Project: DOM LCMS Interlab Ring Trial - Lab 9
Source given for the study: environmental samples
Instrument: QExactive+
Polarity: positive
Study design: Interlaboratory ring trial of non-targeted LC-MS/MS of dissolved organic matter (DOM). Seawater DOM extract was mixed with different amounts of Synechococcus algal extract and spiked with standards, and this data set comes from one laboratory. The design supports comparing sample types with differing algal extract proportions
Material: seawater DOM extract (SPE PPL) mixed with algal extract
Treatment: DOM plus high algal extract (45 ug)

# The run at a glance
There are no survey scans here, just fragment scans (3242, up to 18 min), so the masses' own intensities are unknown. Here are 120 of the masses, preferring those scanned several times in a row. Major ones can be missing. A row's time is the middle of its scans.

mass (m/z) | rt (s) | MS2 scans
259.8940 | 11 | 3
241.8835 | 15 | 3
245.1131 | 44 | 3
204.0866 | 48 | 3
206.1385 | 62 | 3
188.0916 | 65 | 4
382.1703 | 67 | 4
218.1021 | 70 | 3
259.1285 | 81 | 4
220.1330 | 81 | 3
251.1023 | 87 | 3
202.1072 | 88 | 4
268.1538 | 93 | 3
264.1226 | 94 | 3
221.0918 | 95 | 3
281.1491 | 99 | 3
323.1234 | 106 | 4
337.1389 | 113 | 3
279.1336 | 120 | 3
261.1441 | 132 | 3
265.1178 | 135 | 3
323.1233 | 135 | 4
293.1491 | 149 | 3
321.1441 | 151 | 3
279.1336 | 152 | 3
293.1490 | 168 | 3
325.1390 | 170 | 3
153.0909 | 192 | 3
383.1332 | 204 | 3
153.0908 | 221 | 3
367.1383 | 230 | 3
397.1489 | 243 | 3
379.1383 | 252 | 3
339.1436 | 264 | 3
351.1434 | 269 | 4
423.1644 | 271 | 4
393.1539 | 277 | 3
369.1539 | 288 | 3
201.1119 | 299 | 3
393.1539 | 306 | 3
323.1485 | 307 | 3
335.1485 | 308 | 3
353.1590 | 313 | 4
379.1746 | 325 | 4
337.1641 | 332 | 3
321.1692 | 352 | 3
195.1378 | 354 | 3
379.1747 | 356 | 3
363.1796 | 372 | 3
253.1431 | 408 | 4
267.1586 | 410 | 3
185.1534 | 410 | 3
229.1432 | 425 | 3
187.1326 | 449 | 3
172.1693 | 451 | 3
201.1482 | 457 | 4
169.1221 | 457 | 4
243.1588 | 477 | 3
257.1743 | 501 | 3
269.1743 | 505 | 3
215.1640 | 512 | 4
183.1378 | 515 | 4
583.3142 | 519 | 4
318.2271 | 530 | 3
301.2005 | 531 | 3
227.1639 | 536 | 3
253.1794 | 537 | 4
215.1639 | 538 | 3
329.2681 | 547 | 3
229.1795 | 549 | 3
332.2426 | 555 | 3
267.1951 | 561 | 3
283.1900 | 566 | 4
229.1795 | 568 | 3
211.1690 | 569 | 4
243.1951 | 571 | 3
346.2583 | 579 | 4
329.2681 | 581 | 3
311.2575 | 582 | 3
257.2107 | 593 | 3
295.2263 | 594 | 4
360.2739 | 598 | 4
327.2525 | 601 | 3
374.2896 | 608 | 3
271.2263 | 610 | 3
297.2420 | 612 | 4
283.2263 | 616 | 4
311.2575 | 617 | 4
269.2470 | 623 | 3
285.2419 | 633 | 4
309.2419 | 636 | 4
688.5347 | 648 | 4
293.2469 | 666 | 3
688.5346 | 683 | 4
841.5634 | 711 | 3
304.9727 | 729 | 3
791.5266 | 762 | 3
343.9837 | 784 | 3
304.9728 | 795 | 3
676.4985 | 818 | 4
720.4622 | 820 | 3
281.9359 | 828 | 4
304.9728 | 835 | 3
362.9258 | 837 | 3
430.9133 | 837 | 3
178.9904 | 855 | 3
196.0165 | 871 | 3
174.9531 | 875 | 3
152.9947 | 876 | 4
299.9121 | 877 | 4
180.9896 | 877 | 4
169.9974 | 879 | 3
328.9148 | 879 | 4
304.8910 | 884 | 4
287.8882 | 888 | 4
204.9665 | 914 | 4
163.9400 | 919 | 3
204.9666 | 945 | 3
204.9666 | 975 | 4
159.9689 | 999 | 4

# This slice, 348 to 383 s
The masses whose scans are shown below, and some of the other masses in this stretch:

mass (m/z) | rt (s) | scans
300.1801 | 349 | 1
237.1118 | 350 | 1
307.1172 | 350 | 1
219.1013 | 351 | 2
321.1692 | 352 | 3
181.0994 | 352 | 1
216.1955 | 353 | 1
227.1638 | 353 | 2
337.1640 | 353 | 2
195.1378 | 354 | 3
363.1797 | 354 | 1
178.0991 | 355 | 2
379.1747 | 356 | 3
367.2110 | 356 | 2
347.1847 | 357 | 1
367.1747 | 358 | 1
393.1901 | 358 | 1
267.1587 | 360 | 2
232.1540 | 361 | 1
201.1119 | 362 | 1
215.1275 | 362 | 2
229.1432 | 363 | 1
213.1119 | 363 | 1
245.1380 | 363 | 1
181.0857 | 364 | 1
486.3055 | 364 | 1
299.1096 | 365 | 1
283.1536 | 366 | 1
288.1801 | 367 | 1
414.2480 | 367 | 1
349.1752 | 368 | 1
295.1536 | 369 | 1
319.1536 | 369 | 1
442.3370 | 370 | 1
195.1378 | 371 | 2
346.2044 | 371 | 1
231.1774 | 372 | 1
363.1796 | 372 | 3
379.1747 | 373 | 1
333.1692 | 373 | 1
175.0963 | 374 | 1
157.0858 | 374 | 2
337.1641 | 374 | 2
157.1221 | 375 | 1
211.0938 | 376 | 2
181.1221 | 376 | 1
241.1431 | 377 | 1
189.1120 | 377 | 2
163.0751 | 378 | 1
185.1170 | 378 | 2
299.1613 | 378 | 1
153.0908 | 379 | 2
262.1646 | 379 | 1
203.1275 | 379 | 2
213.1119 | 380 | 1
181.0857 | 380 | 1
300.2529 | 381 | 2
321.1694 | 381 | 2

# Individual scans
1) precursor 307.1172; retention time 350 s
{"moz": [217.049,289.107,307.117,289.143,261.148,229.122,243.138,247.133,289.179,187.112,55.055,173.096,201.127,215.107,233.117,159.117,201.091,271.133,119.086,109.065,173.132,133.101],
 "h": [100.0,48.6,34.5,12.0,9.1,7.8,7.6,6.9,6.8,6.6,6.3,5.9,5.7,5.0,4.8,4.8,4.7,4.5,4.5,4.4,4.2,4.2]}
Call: Ion formula probably C16H19O6+. The call may need more than this one scan.
Fragment ions:
- 307.117 = C16H19O6+ (precursor)
- 289.107 = C16H17O5+ (H2O lost)
- 233.117 = C14H17O3+ (C2H2O3 lost)
- 229.122 = C15H17O2+ (CH2O4 lost)
- 217.049 = C12H9O4+ (C4H10O2 lost)
- 215.107 = C14H15O2+ (C2H4O4 lost)
- 201.127 = C14H17O+
- 201.091 = C13H13O2+
- 187.112 = C13H15O+
- 173.132 = C13H17+
- 173.096 = C12H13O+
- 159.117 = C12H15+
- 133.101 = C10H13+
- 119.086 = C9H11+
- 109.065 = C7H9O+
- 55.055 = C4H7+

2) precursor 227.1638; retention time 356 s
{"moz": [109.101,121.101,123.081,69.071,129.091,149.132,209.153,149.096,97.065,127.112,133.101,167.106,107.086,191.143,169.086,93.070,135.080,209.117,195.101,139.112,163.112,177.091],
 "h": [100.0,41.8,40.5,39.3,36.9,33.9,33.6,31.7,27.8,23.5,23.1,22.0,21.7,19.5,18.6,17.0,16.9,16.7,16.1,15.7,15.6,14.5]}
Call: Ion formula C13H23O3+; adduct and structure open.
Fragment ions:
- 209.153 = C13H21O2+ (H2O lost)
- 191.143 = C13H19O+ (2 H2O lost)
- 169.086 = C9H13O3+ (C4H10 lost)
- 167.106 = C10H15O2+ (C3H8O lost)
- 163.112 = C11H15O+
- 149.132 = C11H17+ (C2H6O3 lost)
- 149.096 = C10H13O+
- 139.112 = C9H15O+ (C4H8O2 lost)
- 133.101 = C10H13+
- 129.091 = C7H13O2+ (C6H10O lost)
- 127.112 = C8H15O+
- 123.081 = C8H11O+
- 121.101 = C9H13+
- 109.101 = C8H13+
- 107.086 = C8H11+
- 97.065 = C6H9O+
- 93.070 = C7H9+
- 69.071 = C5H9+

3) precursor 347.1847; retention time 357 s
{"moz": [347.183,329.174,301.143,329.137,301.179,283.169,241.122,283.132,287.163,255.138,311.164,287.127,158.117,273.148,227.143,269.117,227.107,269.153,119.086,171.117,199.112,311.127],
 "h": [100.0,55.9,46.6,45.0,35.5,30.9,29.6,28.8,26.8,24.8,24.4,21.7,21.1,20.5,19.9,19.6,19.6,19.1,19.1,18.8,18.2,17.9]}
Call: Mass differences fit 2 H2O to 311.164, CH2O2 to 301.179, C2H6O to 301.143, CH2O2 + H2O to 283.169. Fragments with one fitting formula: 119.086 C9H11+. No confident formula. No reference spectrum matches.

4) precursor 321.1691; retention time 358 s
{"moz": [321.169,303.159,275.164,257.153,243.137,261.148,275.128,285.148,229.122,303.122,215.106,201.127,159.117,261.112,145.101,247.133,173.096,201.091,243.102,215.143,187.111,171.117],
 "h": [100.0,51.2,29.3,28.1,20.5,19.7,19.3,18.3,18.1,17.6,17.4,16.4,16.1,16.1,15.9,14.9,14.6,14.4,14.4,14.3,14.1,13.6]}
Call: C18H25O5+; most likely C18H24O5 as [M+H]+. No structure assigned.
Fragment ions:
- 321.169 = C18H25O5+ (precursor)
- 275.164 = C17H23O3+ (CH2O2 lost)
- 275.128 = C16H19O4+ (C2H6O lost)
- 261.148 = C16H21O3+ (C2H4O2 lost)
- 261.112 = C15H17O4+ (C3H8O lost)
- 247.133 = C15H19O3+ (C3H6O2 lost)
- 243.102 = C15H15O3+
- 229.122 = C15H17O2+ (C3H8O3 lost)
- 215.143 = C15H19O+
- 215.106 = C14H15O2+
- 201.127 = C14H17O+
- 201.091 = C13H13O2+
- 187.111 = C13H15O+
- 173.096 = C12H13O+
- 171.117 = C13H15+
- 159.117 = C12H15+
- 145.101 = C11H13+

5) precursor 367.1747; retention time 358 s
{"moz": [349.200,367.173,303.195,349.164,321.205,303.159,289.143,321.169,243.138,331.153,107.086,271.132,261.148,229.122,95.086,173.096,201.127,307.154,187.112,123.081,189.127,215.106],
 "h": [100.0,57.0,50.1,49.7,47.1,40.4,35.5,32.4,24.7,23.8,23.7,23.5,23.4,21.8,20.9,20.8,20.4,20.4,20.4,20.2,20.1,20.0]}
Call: Mass differences fit H2O to 349.164, C2H4O2 to 307.154, CH2O2 + H2O to 303.159, C6H12O6 to 187.112. Fragments with one fitting formula: 123.081 C8H11O+, 107.086 C8H11+, 95.086 C7H11+. No confident formula. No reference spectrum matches.

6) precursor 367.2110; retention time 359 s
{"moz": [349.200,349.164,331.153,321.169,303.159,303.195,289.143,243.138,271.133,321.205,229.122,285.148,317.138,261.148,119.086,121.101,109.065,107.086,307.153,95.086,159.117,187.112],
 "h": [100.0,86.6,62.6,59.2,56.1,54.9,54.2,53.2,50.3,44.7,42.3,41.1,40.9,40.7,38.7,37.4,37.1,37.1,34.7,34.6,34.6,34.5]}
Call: Ion formula probably C20H31O6+.

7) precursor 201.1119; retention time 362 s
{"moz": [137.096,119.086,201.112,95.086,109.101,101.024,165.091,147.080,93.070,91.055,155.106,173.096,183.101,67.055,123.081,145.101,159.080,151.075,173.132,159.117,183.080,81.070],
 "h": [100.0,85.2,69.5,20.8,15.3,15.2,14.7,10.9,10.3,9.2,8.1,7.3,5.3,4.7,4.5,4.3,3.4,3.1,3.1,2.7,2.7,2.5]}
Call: Ion formula C10H17O4+; adduct and structure open.
Fragment ions:
- 201.112 = C10H17O4+ (precursor)
- 183.101 = C10H15O3+ (H2O lost)
- 165.091 = C10H13O2+ (2 H2O lost)
- 155.106 = C9H15O2+ (CH2O2 lost)
- 147.080 = C10H11O+ (3 H2O lost)
- 137.096 = C9H13O+ (CH2O2 + H2O lost)
- 123.081 = C8H11O+ (C2H6O3 lost)
- 119.086 = C9H11+
- 109.101 = C8H13+ (C2H4O4 lost)
- 101.024 = C4H5O3+
- 95.086 = C7H11+
- 93.070 = C7H9+
- 91.055 = C7H7+
- 67.055 = C5H7+

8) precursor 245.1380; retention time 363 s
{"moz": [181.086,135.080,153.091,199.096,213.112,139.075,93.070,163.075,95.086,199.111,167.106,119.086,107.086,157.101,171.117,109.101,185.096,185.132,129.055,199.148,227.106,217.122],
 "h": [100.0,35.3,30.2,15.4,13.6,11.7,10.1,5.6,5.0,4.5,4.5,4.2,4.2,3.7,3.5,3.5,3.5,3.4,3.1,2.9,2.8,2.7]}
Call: C12H21O5+; most likely C12H20O5 as [M+H]+. No structure assigned.
Fragment ions:
- 213.112 = C11H17O4+ (CH4O lost)
- 199.096 = C10H15O4+ (C2H6O lost)
- 181.086 = C10H13O3+
- 167.106 = C10H15O2+ (C2H6O3 lost)
- 163.075 = C10H11O2+
- 153.091 = C9H13O2+ (C3H8O3 lost)
- 139.075 = C8H11O2+
- 135.080 = C9H11O+
- 119.086 = C9H11+
- 107.086 = C8H11+
- 95.086 = C7H11+
- 93.070 = C7H9+

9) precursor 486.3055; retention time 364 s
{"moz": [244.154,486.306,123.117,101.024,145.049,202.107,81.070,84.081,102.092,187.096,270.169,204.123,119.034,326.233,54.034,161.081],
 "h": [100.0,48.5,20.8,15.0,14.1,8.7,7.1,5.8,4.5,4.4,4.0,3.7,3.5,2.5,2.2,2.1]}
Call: Ion formula probably C25H44NO8+.
Candidates for C25H43NO8 [M+H]+, with the chance of each:
- 11% CC(C)OC(=O)CCC(=O)OCCN1C(C)(C)CC(OC(=O)CCC(=O)OC(C)C)CC1(C)C (in silico)
- 89% something else
Fragment ions:
- 486.306 = C25H44NO8+ (precursor)
- 244.154 = C12H22NO4+
- 202.107 = C9H16NO4+
- 187.096 = C9H15O4+
- 145.049 = C6H9O4+
- 123.117 = C9H15+
- 102.092 = C5H12NO+
- 101.024 = C4H5O3+
- 84.081 = C5H10N+
- 81.070 = C6H9+

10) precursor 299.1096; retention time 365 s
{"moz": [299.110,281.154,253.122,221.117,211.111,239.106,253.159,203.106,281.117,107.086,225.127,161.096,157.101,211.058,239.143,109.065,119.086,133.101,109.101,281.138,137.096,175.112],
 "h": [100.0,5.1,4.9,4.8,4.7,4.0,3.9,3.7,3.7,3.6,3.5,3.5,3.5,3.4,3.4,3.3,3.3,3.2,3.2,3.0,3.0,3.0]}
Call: Ion formula C12H20NaO7+; adduct and structure open. This ion alone may not settle the call.

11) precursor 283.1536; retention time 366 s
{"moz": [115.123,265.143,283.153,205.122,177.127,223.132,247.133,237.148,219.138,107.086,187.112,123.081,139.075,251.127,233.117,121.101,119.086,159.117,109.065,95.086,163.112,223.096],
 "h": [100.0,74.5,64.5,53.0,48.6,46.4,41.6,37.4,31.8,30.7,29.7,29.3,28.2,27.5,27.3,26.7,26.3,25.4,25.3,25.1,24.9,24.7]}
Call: Mass differences fit H2O to 265.143, 2 H2O to 247.133, CH2O2 to 237.148, C2H4O2 to 223.132. Fragments with one fitting formula: 159.117 C12H15+, 123.081 C8H11O+, 121.101 C9H13+, 119.086 C9H11+, 115.123 C6H15N2+, 109.065 C7H9O+, 107.086 C8H11+, 95.086 C7H11+. No confident formula. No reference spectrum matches.

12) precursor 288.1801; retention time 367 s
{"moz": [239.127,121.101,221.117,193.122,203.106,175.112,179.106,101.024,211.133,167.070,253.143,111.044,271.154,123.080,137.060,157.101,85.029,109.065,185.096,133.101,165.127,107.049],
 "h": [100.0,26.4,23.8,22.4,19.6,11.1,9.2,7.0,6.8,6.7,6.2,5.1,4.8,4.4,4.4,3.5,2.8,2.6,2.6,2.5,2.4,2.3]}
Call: C14H26NO5+; most likely C14H22O5 as [M+NH4]+. No structure assigned.
Fragment ions:
- 271.154 = C14H23O5+ (NH3 lost)
- 253.143 = C14H21O4+ (H2O + NH3 lost)
- 239.127 = C13H19O4+
- 221.117 = C13H17O3+
- 211.133 = C12H19O3+ (C2H7NO2 lost)
- 203.106 = C13H15O2+
- 193.122 = C12H17O2+
- 179.106 = C11H15O2+
- 175.112 = C12H15O+
- 137.060 = C8H9O2+
- 123.080 = C8H11O+
- 121.101 = C9H13+
- 111.044 = C6H7O2+
- 101.024 = C4H5O3+

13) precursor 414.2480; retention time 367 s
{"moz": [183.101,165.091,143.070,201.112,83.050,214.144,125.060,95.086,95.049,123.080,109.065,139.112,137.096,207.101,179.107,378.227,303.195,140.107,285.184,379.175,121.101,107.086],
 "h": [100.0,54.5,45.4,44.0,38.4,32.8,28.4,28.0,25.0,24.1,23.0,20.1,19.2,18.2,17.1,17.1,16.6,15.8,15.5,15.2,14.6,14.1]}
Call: C21H36NO7+; most likely C21H35NO7 as [M+H]+. No structure assigned.
Fragment ions:
- 214.144 = C11H20NO3+
- 207.101 = C12H15O3+
- 201.112 = C10H17O4+
- 183.101 = C10H15O3+
- 179.107 = C11H15O2+
- 165.091 = C10H13O2+
- 143.070 = C7H11O3+
- 140.107 = C8H14NO+
- 139.112 = C9H15O+
- 137.096 = C9H13O+
- 125.060 = C7H9O2+
- 123.080 = C8H11O+
- 121.101 = C9H13+
- 109.065 = C7H9O+
- 107.086 = C8H11+
- 95.086 = C7H11+
- 95.049 = C6H7O+
- 83.050 = C5H7O+

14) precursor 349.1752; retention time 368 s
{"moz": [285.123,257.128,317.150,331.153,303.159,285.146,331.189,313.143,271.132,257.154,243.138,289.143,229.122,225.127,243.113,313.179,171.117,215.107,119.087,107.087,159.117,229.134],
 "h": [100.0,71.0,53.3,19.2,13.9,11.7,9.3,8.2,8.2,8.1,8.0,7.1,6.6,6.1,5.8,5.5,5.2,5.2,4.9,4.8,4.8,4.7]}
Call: C18H25N2O5+; most likely C18H24N2O5 as [M+H]+. No structure assigned.
Fragment ions:
- 317.150 = C17H21N2O4+ (CH4O lost)
- 289.143 = C17H21O4+ (CH4N2O lost)
- 285.123 = C16H17N2O3+
- 271.132 = C17H19O3+ (CH6N2O2 lost)
- 257.154 = C17H21O2+ (CH4N2O3 lost)
- 257.128 = C15H17N2O2+ (C3H8O3 lost)
- 243.138 = C16H19O2+
- 243.113 = C14H15N2O2+
- 229.134 = C14H17N2O+
- 229.122 = C15H17O2+
- 225.127 = C16H17O+
- 215.107 = C14H15O2+
- 171.117 = C13H15+
- 159.117 = C12H15+
- 119.087 = C9H11+

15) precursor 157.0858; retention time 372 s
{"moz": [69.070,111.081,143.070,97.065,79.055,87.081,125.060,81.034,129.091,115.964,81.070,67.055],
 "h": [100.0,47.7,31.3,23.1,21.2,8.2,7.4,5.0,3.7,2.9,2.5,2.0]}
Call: Ion formula C8H13O3+; adduct and structure open. May be an in-source fragment.
Fragment ions:
- 143.070 = C7H11O3+ (CH2 lost)
- 125.060 = C7H9O2+ (CH4O lost)
- 111.081 = C7H11O+ (CH2O2 lost)
- 97.065 = C6H9O+ (C2H4O2 lost)
- 87.081 = C5H11O+ (C3H2O2 lost)
- 81.034 = C5H5O+ (C3H8O2 lost)
- 79.055 = C6H7+ (C2H6O3 lost)
- 69.070 = C5H9+ (C3H4O3 lost)

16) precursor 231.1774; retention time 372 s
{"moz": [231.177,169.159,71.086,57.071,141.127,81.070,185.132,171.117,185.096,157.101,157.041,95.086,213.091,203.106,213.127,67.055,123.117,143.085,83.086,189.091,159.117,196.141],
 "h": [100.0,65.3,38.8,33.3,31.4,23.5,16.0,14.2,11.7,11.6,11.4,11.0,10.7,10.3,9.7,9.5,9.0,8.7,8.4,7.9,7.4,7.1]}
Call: Ion formula probably C13H27OS+. The call may need more than this one scan.
Fragment ions:
- 231.177 = C13H27OS+ (precursor)
- 169.159 = C11H21O+ (C2H6S lost)
- 141.127 = C9H17O+ (C4H10S lost)
- 123.117 = C9H15+
- 95.086 = C7H11+
- 83.086 = C6H11+
- 81.070 = C6H9+
- 71.086 = C5H11+
- 67.055 = C5H7+
- 57.071 = C4H9+

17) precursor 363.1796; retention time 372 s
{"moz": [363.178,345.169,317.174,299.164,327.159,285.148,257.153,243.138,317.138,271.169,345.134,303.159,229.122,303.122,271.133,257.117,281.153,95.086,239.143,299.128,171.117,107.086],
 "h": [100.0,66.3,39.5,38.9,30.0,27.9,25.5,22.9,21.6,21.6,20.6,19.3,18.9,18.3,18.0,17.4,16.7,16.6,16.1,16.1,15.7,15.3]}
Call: Mass differences fit 2 H2O to 327.159, CH2O2 to 317.174, C2H4O2 to 303.159, CH2O2 + H2O to 299.164. Fragments with one fitting formula: 107.086 C8H11+, 95.086 C7H11+. No confident formula. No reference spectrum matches.

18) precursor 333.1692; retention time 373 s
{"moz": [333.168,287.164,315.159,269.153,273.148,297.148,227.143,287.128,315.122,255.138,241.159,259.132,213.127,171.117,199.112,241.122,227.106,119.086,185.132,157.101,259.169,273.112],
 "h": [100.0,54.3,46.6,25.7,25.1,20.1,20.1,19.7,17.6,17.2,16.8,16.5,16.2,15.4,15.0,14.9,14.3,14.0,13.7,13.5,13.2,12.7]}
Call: Ion formula C19H25O5+; adduct and structure open.
Fragment ions:
- 333.168 = C19H25O5+ (precursor)
- 287.164 = C18H23O3+ (CH2O2 lost)
- 287.128 = C17H19O4+ (C2H6O lost)
- 273.112 = C16H17O4+ (C3H8O lost)
- 269.153 = C18H21O2+ (CH2O2 + H2O lost)
- 259.169 = C17H23O2+ (C2H2O3 lost)
- 259.132 = C16H19O3+ (C3H6O2 lost)
- 255.138 = C17H19O2+ (C2H6O3 lost)
- 241.159 = C17H21O+ (C2H4O4 lost)
- 241.122 = C16H17O2+ (C3H8O3 lost)
- 227.143 = C16H19O+
- 227.106 = C15H15O2+
- 213.127 = C15H17O+
- 199.112 = C14H15O+
- 185.132 = C14H17+
- 171.117 = C13H15+
- 157.101 = C12H13+
- 119.086 = C9H11+

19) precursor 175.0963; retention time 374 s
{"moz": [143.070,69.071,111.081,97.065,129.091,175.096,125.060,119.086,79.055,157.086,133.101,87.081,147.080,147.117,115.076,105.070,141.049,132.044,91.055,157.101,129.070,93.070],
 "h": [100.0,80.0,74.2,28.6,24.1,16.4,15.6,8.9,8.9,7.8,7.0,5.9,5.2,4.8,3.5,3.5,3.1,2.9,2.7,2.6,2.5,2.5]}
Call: Ion formula C8H15O4+; adduct and structure open. May be an in-source fragment.
Fragment ions:
- 175.096 = C8H15O4+ (precursor)
- 157.086 = C8H13O3+ (H2O lost)
- 143.070 = C7H11O3+ (CH4O lost)
- 129.091 = C7H13O2+ (CH2O2 lost)
- 125.060 = C7H9O2+
- 111.081 = C7H11O+ (CH2O2 + H2O lost)
- 97.065 = C6H9O+ (C2H6O3 lost)
- 87.081 = C5H11O+ (C3H4O3 lost)
- 79.055 = C6H7+
- 69.071 = C5H9+

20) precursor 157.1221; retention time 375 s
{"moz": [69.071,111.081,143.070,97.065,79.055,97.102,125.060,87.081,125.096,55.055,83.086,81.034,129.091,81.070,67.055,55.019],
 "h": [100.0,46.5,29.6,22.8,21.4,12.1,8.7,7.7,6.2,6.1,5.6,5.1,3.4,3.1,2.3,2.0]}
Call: C9H17O2+; most likely C9H16O2 as [M+H]+. No structure assigned.
Fragment ions:
- 125.096 = C8H13O+ (CH4O lost)
- 111.081 = C7H11O+ (C2H6O lost)
- 97.102 = C7H13+ (C2H4O2 lost)
- 97.065 = C6H9O+ (C3H8O lost)
- 87.081 = C5H11O+ (C4H6O lost)
- 83.086 = C6H11+ (C3H6O2 lost)
- 81.034 = C5H5O+
- 79.055 = C6H7+
- 69.071 = C5H9+ (C4H8O2 lost)
- 55.055 = C4H7+

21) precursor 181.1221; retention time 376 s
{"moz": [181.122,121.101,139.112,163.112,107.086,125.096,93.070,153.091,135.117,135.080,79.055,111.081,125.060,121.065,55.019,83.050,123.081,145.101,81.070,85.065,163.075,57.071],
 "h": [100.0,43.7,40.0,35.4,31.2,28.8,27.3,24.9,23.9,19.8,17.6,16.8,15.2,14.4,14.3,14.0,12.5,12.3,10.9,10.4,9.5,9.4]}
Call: Ion formula C11H17O2+; adduct and structure open.
Fragment ions:
- 181.122 = C11H17O2+ (precursor)
- 163.112 = C11H15O+ (H2O lost)
- 153.091 = C9H13O2+ (C2H4 lost)
- 145.101 = C11H13+ (2 H2O lost)
- 139.112 = C9H15O+ (C2H2O lost)
- 135.117 = C10H15+ (CH2O2 lost)
- 135.080 = C9H11O+ (C2H6O lost)
- 125.096 = C8H13O+ (C3H4O lost)
- 125.060 = C7H9O2+ (C4H8 lost)
- 123.081 = C8H11O+ (C3H6O lost)
- 121.101 = C9H13+ (C2H4O2 lost)
- 121.065 = C8H9O+ (C3H8O lost)
- 111.081 = C7H11O+ (C4H6O lost)
- 107.086 = C8H11+ (C3H6O2 lost)
- 93.070 = C7H9+ (C4H8O2 lost)
- 85.065 = C5H9O+ (C6H8O lost)
- 83.050 = C5H7O+ (C6H10O lost)
- 81.070 = C6H9+
- 79.055 = C6H7+
- 57.071 = C4H9+
- 55.019 = C3H3O+

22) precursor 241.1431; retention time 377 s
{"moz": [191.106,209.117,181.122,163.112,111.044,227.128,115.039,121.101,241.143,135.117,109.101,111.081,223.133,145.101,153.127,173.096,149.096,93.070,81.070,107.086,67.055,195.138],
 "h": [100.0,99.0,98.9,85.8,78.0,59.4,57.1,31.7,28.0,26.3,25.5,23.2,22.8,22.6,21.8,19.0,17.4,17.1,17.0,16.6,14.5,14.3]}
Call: Ion formula C13H21O4+; adduct and structure open.
Candidates for C13H20O4 [M+H]+, with the chance of each:
- 9% methyl 7-(3-hydroxy-5-oxocyclopenten-1-yl)heptanoate, COC(=O)CCCCCCC1=CC(O)CC1=O
- 9% methyl 7-(2,5-dioxocyclopentyl)heptanoate, COC(=O)CCCCCCC1C(=O)CCC1=O
- 4% methyl 7-(2-methyl-5-oxo-2H-furan-4-yl)heptanoate, COC(=O)CCCCCCC1=CC(C)OC1=O
- 4% methyl 7-(4-hydroxy-5-oxocyclopenten-1-yl)heptanoate, COC(=O)CCCCCCC1=CCC(O)C1=O
- 74% something else
Fragment ions:
- 241.143 = C13H21O4+ (precursor)
- 227.128 = C12H19O4+ (CH2 lost)
- 223.133 = C13H19O3+ (H2O lost)
- 209.117 = C12H17O3+ (CH4O lost)
- 195.138 = C12H19O2+ (CH2O2 lost)
- 191.106 = C12H15O2+
- 181.122 = C11H17O2+ (C2H4O2 lost)
- 173.096 = C12H13O+
- 163.112 = C11H15O+ (C2H6O3 lost)
- 153.127 = C10H17O+ (C3H4O3 lost)
- 149.096 = C10H13O+ (C3H8O3 lost)
- 145.101 = C11H13+
- 135.117 = C10H15+
- 121.101 = C9H13+
- 115.039 = C5H7O3+
- 111.081 = C7H11O+
- 111.044 = C6H7O2+
- 109.101 = C8H13+
- 107.086 = C8H11+
- 93.070 = C7H9+
- 81.070 = C6H9+
- 67.055 = C5H7+

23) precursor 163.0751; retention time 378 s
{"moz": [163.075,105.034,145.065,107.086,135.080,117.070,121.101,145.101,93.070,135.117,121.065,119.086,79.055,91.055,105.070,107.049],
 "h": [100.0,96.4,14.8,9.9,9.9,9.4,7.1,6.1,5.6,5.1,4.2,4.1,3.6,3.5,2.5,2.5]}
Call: Ion formula C10H11O2+; adduct and structure open.
Fragment ions:
- 163.075 = C10H11O2+ (precursor)
- 145.065 = C10H9O+ (H2O lost)
- 135.080 = C9H11O+ (CO lost)
- 121.065 = C8H9O+ (C2H2O lost)
- 119.086 = C9H11+ (CO2 lost)
- 117.070 = C9H9+ (CH2O2 lost)
- 107.086 = C8H11+ (C2O2 lost)
- 105.034 = C7H5O+ (C3H6O lost)
- 93.070 = C7H9+ (C3H2O2 lost)

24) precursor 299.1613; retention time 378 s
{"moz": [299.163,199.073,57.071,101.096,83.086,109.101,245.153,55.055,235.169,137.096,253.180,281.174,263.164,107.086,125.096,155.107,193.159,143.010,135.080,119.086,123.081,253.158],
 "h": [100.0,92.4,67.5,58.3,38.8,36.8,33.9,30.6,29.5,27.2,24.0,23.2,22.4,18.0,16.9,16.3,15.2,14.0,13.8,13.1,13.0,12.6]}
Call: [M+H]+ of C12H27O6P; best candidate, uncertain: Bis(2-butoxyethyl) hydrogen phosphate, CCCCOCCOP(=O)(O)OCCOCCCC.
Candidates for C12H27O6P [M+H]+, with the chance of each:
- 52% Bis(2-butoxyethyl) hydrogen phosphate, CCCCOCCOP(=O)(O)OCCOCCCC
- 9% bis[2-(2-methylpropoxy)ethyl] hydrogen phosphate, CC(C)COCCOP(=O)(O)OCCOCC(C)C
- 4% bis(1-butoxyethyl) hydrogen phosphate, CCCCOC(C)OP(=O)(O)OC(C)OCCCC
- 3% bis(3-propoxypropyl) hydrogen phosphate, CCCOCCCOP(=O)(O)OCCCOCCC
- 32% something else
Fragment ions:
- 299.163 = C12H28O6P+ (precursor)
- 199.073 = C6H16O5P+
- 155.107 = C9H15O2+
- 143.010 = C2H8O5P+
- 137.096 = C9H13O+
- 135.080 = C9H11O+
- 125.096 = C8H13O+
- 123.081 = C8H11O+
- 119.086 = C9H11+
- 109.101 = C8H13+
- 107.086 = C8H11+
- 101.096 = C6H13O+
- 83.086 = C6H11+
- 57.071 = C4H9+
- 55.055 = C4H7+

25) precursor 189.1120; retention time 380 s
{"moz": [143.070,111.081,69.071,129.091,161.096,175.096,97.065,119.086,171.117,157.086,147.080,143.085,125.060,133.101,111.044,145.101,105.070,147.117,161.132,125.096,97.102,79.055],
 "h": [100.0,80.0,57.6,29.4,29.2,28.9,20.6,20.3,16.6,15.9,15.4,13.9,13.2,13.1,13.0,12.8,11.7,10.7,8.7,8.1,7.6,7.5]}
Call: C9H17O4+; most likely C9H16O4 as [M+H]+. No structure assigned.
Fragment ions:
- 175.096 = C8H15O4+ (CH2 lost)
- 157.086 = C8H13O3+ (CH4O lost)
- 143.070 = C7H11O3+ (C2H6O lost)
- 129.091 = C7H13O2+ (C2H4O2 lost)
- 125.096 = C8H13O+ (CH2O2 + H2O lost)
- 125.060 = C7H9O2+
- 111.081 = C7H11O+ (C2H6O3 lost)
- 111.044 = C6H7O2+
- 105.070 = C8H9+
- 97.102 = C7H13+ (C2H4O4 lost)
- 97.065 = C6H9O+ (C3H8O3 lost)
- 79.055 = C6H7+
- 69.071 = C5H9+

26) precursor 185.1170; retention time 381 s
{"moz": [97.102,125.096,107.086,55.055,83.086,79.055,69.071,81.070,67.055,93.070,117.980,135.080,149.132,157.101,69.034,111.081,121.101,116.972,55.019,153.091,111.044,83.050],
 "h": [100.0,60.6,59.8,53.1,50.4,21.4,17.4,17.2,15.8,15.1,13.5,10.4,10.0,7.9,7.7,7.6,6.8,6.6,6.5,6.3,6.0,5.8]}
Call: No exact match. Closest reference: Azelaic acid, O=C(O)CCCCCCCC(=O)O ([M+H-H2O]+ 171.1016), shifted by +14.0157 (+CH2). That gives C10H17O3+. The link is tentative.
Fragment ions:
- 135.080 = C9H11O+
- 125.096 = C8H13O+ (C2H4O2 lost)
- 121.101 = C9H13+ (CH2O2 + H2O lost)
- 111.081 = C7H11O+ (C3H6O2 lost)
- 107.086 = C8H11+ (C2H6O3 lost)
- 97.102 = C7H13+ (C3H4O3 lost)
- 93.070 = C7H9+ (C3H8O3 lost)
- 83.086 = C6H11+
- 83.050 = C5H7O+
- 81.070 = C6H9+
- 79.055 = C6H7+
- 69.071 = C5H9+
- 69.034 = C4H5O+
- 67.055 = C5H7+
- 55.055 = C4H7+
- 55.019 = C3H3O+

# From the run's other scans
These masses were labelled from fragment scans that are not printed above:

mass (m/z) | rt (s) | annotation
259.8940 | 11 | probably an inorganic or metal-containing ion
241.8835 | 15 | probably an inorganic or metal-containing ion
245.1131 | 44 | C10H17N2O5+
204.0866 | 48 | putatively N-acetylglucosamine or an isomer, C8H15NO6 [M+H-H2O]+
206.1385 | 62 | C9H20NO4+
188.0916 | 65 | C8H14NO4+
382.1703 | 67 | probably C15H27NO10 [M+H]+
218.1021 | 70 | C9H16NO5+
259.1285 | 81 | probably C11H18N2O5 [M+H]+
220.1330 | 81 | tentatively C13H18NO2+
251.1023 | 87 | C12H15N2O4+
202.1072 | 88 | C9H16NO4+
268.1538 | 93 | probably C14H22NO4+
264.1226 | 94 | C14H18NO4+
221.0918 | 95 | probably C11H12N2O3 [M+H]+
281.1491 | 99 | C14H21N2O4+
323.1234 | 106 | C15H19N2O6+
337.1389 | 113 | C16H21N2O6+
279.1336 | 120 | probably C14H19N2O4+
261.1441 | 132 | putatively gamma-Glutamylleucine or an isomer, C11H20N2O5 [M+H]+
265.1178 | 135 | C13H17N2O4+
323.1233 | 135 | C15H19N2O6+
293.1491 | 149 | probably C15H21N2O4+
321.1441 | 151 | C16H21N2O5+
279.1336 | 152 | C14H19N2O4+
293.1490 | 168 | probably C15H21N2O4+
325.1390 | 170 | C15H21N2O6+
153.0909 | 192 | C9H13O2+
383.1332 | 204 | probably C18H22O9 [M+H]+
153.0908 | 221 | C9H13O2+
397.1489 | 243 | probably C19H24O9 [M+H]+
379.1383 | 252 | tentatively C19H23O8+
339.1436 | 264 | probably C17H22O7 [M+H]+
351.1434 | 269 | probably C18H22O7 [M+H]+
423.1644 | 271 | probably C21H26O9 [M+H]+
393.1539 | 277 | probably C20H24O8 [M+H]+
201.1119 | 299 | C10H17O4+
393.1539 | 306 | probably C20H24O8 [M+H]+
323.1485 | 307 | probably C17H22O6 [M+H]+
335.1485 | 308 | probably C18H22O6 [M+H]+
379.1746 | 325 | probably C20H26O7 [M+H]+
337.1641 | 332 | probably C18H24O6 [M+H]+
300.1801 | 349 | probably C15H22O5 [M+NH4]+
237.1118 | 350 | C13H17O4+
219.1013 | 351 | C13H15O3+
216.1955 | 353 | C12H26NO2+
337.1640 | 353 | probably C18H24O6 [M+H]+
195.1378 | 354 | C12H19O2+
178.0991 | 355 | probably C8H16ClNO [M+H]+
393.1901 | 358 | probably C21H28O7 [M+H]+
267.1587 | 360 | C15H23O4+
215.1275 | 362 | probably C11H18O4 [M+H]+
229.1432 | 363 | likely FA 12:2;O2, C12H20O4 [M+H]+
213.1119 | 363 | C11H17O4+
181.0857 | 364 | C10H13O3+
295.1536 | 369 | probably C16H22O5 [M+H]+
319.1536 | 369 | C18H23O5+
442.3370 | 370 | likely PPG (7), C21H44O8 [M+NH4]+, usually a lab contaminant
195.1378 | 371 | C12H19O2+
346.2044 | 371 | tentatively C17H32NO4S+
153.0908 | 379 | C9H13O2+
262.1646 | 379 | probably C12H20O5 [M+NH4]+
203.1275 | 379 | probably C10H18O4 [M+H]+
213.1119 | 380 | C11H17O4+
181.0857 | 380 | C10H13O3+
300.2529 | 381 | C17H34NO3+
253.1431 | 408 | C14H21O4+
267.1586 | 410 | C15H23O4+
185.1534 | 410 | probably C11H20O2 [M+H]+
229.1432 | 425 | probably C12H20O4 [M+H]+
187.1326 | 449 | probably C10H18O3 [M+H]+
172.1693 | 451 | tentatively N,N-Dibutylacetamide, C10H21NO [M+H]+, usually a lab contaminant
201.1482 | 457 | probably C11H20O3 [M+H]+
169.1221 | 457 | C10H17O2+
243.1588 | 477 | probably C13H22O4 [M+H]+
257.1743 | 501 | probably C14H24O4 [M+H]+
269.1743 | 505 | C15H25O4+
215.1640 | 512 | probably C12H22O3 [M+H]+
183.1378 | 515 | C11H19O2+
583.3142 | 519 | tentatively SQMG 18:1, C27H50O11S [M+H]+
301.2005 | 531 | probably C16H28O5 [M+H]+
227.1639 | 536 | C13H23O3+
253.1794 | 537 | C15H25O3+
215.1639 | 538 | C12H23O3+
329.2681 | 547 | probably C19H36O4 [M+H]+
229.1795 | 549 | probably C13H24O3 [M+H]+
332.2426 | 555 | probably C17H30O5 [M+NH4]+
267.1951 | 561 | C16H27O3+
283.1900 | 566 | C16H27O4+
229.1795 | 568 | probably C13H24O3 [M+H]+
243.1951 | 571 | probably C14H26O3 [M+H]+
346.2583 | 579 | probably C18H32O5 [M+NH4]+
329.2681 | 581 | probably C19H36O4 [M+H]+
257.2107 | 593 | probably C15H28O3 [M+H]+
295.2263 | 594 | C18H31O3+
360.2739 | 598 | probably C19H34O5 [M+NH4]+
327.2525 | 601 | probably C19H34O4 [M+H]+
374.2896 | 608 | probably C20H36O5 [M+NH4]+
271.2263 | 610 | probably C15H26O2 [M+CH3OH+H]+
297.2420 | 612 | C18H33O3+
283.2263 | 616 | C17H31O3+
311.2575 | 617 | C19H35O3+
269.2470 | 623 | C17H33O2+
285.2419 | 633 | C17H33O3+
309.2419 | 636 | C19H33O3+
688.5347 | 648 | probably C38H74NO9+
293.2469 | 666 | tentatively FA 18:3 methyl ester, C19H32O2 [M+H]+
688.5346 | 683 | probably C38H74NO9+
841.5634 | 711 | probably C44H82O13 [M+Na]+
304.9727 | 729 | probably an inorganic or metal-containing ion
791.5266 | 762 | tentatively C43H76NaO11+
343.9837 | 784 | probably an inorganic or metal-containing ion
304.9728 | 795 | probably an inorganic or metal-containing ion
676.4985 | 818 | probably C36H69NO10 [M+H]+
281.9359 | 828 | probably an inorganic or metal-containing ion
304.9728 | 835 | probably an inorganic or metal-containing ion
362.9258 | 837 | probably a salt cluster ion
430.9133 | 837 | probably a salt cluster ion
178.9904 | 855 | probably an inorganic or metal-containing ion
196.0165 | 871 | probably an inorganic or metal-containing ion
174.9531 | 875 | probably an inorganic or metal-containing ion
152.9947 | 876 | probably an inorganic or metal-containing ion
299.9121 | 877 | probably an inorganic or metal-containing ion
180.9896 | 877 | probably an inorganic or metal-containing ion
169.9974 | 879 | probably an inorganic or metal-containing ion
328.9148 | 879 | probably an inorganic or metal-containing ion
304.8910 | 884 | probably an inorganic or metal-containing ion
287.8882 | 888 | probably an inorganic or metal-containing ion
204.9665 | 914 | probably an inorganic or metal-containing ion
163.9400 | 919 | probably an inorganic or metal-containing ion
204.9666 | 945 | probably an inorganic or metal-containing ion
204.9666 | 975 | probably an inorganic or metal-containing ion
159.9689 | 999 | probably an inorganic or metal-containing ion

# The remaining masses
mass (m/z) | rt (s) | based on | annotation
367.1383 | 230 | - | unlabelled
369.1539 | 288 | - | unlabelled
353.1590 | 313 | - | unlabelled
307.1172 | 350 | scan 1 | tentatively C16H19O6+
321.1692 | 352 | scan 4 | probably C18H24O5 [M+H]+
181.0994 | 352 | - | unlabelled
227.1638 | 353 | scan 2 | C13H23O3+
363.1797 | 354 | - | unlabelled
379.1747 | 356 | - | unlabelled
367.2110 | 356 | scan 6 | tentatively C20H31O6+
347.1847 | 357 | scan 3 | unlabelled
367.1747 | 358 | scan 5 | unlabelled
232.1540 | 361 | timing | probably [M+NH4]+ of the molecule that gives 215.1275 (C11H18O4)
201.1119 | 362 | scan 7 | C10H17O4+
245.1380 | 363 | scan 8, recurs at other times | probably C12H20O5 [M+H]+ (perhaps background, or a peak's tail)
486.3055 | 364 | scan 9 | tentatively C25H44NO8+
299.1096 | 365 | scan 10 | probably C12H20NaO7+
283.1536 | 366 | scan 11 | unlabelled
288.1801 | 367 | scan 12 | probably C14H22O5 [M+NH4]+
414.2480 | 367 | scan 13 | probably C21H35NO7 [M+H]+
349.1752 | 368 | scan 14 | probably C18H24N2O5 [M+H]+
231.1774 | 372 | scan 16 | tentatively C13H27OS+
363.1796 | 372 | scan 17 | unlabelled
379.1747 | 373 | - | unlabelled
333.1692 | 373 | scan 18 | C19H25O5+
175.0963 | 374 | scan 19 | C8H15O4+
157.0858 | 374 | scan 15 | C8H13O3+
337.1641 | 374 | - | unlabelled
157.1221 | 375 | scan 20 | probably C9H16O2 [M+H]+
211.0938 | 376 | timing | probably [M+Na]+ of the molecule that gives 189.1120 (C9H16O4)
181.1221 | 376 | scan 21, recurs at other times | C11H17O2+ (perhaps background, or a peak's tail)
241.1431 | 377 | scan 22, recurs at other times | C13H21O4+ (perhaps background, or a peak's tail)
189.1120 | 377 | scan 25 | probably C9H16O4 [M+H]+
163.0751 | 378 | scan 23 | C10H11O2+
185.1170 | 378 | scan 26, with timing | probably [M+H-H2O]+ of the molecule that gives 203.1275 (C10H18O4)
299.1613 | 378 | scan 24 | tentatively Bis(2-butoxyethyl) hydrogen phosphate, C12H27O6P [M+H]+, usually a lab contaminant
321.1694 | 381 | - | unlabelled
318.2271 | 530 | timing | probably [M+NH4]+ of the molecule that gives 301.2005 (C16H28O5)
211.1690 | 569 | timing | probably [M+H-H2O]+ of the molecule that gives 229.1795 (C13H24O3)
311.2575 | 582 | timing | probably [M+H-H2O]+ of the molecule that gives 329.2681 (C19H36O4)
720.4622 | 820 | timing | probably [M+2Na-H]+ of the molecule that gives 676.4985 (C36H69NO10)

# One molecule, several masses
- At 362 s, 2 masses probably come from one molecule, C11H18O4: 215.1275 [M+H]+ and 232.1540 [M+NH4]+.
- At 377 s, 2 masses probably come from one molecule, C9H16O4: 189.1120 [M+H]+ and 211.0938 [M+Na]+.
- At 379 s, 2 masses probably come from one molecule, C10H18O4: 203.1275 [M+H]+ and 185.1170 [M+H-H2O]+.
- At 531 s, 2 masses probably come from one molecule, C16H28O5: 301.2005 [M+H]+ and 318.2271 [M+NH4]+.
- At 568 s, 2 masses probably come from one molecule, C13H24O3: 229.1795 [M+H]+ and 211.1690 [M+H-H2O]+.
- At 581 s, 2 masses probably come from one molecule, C19H36O4: 329.2681 [M+H]+ and 311.2575 [M+H-H2O]+.
- At 818 s, 2 masses probably come from one molecule, C36H69NO10: 676.4985 [M+H]+ and 720.4622 [M+2Na-H]+.